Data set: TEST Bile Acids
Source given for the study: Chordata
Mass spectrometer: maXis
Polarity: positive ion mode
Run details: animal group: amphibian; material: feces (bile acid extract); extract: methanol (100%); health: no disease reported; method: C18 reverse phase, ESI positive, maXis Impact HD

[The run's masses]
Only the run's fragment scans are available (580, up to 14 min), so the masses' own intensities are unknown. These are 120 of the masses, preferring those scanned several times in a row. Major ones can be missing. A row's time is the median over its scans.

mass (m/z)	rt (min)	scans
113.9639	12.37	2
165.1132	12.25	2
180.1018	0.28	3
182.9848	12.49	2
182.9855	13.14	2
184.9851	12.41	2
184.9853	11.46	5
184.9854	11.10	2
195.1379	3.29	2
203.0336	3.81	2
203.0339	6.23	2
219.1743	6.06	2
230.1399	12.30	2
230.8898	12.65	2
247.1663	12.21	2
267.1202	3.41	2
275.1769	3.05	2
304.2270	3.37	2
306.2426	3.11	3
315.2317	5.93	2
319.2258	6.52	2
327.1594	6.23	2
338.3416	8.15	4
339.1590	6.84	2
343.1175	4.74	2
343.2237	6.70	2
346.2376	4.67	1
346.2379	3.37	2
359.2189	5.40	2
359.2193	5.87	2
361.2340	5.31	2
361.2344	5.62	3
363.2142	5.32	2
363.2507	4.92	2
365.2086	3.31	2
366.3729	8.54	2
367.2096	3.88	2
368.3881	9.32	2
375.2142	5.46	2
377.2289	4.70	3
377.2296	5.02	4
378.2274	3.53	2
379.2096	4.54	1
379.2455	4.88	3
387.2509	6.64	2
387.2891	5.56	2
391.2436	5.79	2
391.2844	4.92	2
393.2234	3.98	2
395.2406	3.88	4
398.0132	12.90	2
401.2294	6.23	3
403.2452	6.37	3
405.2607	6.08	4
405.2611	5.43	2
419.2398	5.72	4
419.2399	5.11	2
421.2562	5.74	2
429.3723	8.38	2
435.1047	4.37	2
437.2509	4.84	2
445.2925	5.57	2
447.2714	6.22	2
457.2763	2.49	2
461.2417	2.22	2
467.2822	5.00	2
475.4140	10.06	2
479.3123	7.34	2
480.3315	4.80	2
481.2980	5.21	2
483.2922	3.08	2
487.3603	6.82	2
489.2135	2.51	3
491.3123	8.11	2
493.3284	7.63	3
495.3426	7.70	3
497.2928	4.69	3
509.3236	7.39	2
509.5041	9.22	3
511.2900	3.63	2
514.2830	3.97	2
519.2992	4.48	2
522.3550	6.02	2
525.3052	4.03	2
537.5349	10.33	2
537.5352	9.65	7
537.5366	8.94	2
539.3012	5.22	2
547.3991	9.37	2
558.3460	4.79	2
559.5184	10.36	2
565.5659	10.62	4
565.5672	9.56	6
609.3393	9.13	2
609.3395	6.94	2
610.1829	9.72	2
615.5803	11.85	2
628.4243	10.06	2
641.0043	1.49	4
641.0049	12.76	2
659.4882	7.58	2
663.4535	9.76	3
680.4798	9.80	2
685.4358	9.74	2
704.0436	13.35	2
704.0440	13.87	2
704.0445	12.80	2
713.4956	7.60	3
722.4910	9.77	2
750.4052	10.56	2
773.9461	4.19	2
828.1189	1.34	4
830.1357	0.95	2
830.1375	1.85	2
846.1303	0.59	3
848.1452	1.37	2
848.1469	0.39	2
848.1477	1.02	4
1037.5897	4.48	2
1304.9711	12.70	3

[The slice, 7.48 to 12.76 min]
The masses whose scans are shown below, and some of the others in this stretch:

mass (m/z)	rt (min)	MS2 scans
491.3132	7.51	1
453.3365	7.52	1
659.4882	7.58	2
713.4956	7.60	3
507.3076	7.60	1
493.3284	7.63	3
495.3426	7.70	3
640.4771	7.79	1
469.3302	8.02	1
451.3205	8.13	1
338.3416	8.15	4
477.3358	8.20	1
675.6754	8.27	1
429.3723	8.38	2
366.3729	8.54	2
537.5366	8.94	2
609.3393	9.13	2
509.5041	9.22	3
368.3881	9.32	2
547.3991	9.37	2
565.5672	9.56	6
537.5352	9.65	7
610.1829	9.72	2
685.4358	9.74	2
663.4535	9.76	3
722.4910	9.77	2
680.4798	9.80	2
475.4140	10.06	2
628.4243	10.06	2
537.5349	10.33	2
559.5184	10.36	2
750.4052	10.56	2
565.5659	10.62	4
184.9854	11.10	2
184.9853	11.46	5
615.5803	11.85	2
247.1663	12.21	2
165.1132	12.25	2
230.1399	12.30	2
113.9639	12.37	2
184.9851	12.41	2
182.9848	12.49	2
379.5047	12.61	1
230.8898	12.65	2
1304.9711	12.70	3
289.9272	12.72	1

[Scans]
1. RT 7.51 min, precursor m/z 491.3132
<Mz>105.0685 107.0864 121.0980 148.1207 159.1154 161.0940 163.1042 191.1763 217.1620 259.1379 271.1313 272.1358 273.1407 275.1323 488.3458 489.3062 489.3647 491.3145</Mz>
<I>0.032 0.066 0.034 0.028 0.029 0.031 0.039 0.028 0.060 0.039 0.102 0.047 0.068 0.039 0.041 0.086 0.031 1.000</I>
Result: Ion formula probably C30H44NaO4+.

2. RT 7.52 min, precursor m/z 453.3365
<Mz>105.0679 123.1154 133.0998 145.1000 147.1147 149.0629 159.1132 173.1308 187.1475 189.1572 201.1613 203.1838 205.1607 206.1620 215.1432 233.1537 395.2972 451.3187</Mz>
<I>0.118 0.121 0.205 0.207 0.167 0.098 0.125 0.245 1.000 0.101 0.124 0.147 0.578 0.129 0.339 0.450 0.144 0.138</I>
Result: Ion formula C30H45O3+; adduct and structure open.

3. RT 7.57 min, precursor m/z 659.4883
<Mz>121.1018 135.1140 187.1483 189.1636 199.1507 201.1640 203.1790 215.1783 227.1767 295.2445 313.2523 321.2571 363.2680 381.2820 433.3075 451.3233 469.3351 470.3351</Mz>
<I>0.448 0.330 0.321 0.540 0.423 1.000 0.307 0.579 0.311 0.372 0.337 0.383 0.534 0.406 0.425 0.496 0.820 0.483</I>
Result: No annotation.

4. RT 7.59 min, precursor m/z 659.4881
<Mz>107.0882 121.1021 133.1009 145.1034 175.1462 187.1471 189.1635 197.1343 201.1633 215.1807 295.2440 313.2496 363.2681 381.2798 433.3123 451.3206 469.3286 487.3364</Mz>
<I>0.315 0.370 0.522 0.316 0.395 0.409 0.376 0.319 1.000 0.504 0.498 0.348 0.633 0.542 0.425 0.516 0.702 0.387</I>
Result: Small ions: 133.1009 C10H13+.

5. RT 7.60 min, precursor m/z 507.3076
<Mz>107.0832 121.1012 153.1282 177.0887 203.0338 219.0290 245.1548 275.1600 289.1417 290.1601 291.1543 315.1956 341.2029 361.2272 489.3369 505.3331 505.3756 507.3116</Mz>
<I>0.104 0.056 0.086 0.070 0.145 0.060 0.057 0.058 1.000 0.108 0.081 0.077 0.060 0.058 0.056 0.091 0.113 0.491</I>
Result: Ion formula probably C30H44NaO5+.
Annotated peaks: 121.1012: C9H13+ | 153.1282: C10H17O+ | 177.0887: C9H14NaO2+ | 203.0338: C11H7O4+ | 219.0290: C11H7O5+ | 289.1417: C15H22NaO4+ | 315.1956: C20H27O3+ loss of C10H17NaO2 | 507.3116: C30H44NaO5+ (precursor)

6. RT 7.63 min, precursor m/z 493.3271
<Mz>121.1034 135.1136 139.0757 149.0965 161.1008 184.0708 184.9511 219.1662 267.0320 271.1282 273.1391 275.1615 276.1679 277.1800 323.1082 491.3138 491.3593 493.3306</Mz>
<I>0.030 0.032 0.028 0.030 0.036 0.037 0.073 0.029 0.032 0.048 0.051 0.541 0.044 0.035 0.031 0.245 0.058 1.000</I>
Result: Small ions: 149.0965 C10H13O+, 139.0757 C8H11O2+.

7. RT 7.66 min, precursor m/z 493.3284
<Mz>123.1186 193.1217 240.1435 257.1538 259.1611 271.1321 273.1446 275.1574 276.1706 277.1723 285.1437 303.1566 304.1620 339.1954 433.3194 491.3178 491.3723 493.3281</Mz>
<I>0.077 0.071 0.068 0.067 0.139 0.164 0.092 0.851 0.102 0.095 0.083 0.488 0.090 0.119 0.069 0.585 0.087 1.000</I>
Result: Ion formula probably C30H46NaO4+.

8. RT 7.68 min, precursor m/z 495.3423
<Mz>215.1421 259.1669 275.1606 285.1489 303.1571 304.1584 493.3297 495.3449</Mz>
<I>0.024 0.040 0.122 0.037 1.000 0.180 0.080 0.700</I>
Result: C30H48NaO4+; most likely C30H48O4 as [M+Na]+. No structure assigned.
Annotated peaks: 275.1606: C15H24NaO3+ | 303.1571: C16H24NaO4+ loss of C14H24 | 495.3449: C30H48NaO4+ (precursor)

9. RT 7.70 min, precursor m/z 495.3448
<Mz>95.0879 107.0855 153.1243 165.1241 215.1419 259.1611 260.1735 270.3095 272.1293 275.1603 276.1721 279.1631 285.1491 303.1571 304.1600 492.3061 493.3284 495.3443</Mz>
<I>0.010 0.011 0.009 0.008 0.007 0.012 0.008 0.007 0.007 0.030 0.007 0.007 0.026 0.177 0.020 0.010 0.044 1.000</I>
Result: Ion formula probably C30H48NaO4+.
Annotated peaks: 107.0855: C8H11+ | 153.1243: C8H18NaO+ | 165.1241: C9H18NaO+ | 215.1419: C15H19O+ | 285.1491: C18H21O3+ | 303.1571: C16H24NaO4+ loss of C14H24 | 495.3443: C30H48NaO4+ (precursor)

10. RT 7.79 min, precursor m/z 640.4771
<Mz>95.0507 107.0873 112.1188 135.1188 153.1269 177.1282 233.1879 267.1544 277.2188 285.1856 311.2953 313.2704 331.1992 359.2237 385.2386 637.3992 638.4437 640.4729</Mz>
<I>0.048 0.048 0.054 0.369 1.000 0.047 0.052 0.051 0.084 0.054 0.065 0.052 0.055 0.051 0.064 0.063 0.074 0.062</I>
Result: Ion formula probably C36H66NO8+.
Annotated peaks: 153.1269: C10H17O+ | 177.1282: C12H17O+ | 285.1856: C19H25O2+ | 311.2953: C20H39O2+ | 640.4729: C36H66NO8+ (precursor)

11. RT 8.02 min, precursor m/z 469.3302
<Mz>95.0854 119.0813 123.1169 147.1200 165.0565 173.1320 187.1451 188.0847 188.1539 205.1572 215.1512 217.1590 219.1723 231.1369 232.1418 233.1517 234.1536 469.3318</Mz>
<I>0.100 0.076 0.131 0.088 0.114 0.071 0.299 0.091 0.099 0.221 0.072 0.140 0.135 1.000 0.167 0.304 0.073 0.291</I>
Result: Ion formula probably C30H45O4+. Likely class: Prenol lipids.
Annotated peaks: 95.0854: C7H11+ | 123.1169: C9H15+ | 173.1320: C13H17+ | 217.1590: C15H21O+ | 231.1369: C15H19O2+ | 469.3318: C30H45O4+ (precursor)

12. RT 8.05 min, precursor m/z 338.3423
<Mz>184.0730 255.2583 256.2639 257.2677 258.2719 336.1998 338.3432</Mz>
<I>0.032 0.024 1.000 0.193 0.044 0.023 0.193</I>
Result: C22H44NO+; most likely C22H43NO as [M+H]+. No structure assigned. This scan alone may not settle the call.
Annotated peaks: 256.2639: C16H34NO+ loss of C6H10 | 338.3432: C22H44NO+ (precursor)

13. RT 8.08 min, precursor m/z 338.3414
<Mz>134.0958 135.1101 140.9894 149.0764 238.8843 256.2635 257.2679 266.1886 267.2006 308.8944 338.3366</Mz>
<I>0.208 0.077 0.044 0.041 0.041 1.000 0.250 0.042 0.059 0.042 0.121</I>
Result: Ion formula probably C22H44NO+.
Annotated peaks: 256.2635: C16H34NO+ loss of C6H10
Ranked candidates for C22H43NO [M+H]+: N-cyclohexylhexadecanamide, CCCCCCCCCCCCCCCC(=O)NC1CCCCC1 (0.22) | none of these (0.78)

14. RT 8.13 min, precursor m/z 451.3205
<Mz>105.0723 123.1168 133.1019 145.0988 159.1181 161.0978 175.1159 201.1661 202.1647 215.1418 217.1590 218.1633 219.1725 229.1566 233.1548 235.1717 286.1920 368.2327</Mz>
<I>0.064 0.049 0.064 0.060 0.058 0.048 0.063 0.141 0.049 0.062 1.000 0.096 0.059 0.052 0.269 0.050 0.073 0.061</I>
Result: Ion formula probably C30H43O3+.
Annotated peaks: 123.1168: C9H15+ | 133.1019: C10H13+ | 217.1590: C15H21O+

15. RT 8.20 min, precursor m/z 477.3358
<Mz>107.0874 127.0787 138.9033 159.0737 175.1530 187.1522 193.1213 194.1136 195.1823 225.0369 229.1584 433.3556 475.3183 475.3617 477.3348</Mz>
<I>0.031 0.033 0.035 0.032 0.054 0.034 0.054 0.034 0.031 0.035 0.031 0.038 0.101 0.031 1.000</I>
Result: Ion formula probably C32H45O3+.

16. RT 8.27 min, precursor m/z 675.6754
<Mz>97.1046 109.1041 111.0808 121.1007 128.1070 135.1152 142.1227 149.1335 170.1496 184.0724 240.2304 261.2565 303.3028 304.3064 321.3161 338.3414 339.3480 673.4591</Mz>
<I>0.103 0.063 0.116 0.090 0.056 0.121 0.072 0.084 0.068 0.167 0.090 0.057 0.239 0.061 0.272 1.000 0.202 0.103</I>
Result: Ion formula C44H87N2O2+; adduct and structure open. Likely class: Fatty Acyls.
Annotated peaks: 111.0808: C7H11O+ | 121.1007: C9H13+ | 128.1070: C7H14NO+ | 142.1227: C8H16NO+ | 261.2565: C19H33+ | 321.3161: C22H41O+ | 338.3414: C22H44NO+

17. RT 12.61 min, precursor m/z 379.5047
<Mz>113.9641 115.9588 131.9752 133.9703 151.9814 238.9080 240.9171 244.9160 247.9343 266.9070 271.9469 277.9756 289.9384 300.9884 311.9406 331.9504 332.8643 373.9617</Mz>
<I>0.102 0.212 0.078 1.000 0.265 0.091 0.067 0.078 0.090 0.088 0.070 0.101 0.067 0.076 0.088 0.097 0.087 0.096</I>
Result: Likely inorganic or metal-containing ion.

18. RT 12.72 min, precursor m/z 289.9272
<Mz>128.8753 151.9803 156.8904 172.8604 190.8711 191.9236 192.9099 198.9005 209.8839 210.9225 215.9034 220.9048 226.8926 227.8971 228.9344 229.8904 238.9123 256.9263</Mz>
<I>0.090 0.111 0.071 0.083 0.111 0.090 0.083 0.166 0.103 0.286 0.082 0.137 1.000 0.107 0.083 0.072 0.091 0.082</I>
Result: Likely inorganic or metal-containing ion.

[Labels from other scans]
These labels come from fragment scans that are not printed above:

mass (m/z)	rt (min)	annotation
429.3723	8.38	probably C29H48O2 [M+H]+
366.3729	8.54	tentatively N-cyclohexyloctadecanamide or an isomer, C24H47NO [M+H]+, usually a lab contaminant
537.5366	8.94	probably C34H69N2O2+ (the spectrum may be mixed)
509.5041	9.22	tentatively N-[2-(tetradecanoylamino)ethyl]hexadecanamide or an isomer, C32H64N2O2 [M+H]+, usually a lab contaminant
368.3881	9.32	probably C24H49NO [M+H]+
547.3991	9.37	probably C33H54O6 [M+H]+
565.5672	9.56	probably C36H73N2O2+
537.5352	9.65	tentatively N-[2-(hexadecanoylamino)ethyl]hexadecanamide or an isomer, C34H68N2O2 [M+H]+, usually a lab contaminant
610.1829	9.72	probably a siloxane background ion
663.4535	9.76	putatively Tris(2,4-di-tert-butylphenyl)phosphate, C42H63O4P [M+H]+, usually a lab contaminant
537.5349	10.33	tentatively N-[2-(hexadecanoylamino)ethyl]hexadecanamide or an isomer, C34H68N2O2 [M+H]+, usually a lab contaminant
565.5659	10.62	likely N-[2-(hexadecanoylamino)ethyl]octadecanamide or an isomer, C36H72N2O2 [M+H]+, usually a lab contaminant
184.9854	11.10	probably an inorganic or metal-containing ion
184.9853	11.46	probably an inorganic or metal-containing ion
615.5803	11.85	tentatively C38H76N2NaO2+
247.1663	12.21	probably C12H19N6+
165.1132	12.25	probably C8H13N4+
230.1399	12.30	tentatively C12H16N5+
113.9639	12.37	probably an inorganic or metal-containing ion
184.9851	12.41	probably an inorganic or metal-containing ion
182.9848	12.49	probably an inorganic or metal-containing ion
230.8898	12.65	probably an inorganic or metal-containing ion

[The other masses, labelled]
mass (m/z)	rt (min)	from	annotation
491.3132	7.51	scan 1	tentatively C30H44NaO4+
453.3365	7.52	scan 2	probably C30H45O3+
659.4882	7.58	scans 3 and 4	unknown
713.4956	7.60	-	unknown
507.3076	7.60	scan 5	tentatively C30H44NaO5+
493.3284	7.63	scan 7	tentatively C30H46NaO4+
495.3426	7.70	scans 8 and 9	probably C30H48O4 [M+Na]+
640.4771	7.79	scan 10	tentatively C36H66NO8+
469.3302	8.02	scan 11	tentatively C30H45O4+
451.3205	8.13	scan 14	tentatively C30H43O3+
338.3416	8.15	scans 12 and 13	probably C22H43NO [M+H]+
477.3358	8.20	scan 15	tentatively C32H45O3+
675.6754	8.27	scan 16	C44H87N2O2+
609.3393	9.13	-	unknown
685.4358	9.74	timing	probably [M+Na]+ of the molecule that gives 663.4535 (putatively Tris(2,4-di-tert-butylphenyl)phosphate), usually a lab contaminant
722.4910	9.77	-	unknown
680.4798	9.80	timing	probably [M+NH4]+ of the molecule that gives 663.4535 (putatively Tris(2,4-di-tert-butylphenyl)phosphate), usually a lab contaminant
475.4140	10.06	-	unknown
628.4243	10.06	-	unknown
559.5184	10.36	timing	probably [M+Na]+ of the molecule that gives 537.5349 (tentatively N-[2-(hexadecanoylamino)ethyl]hexadecanamide or an isomer), usually a lab contaminant
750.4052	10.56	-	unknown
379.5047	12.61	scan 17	probably an inorganic or metal-containing ion
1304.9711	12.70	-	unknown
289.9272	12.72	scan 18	probably an inorganic or metal-containing ion

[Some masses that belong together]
- At 9.76 min, 3 masses probably come from one molecule, putatively Tris(2,4-di-tert-butylphenyl)phosphate (C42H63O4P), usually a lab contaminant: 663.4535 [M+H]+, 685.4358 [M+Na]+ and 680.4798 [M+NH4]+.
- At 10.33 min, 2 masses probably come from one molecule, tentatively N-[2-(hexadecanoylamino)ethyl]hexadecanamide or an isomer (C34H68N2O2), usually a lab contaminant: 537.5349 [M+H]+ and 559.5184 [M+Na]+.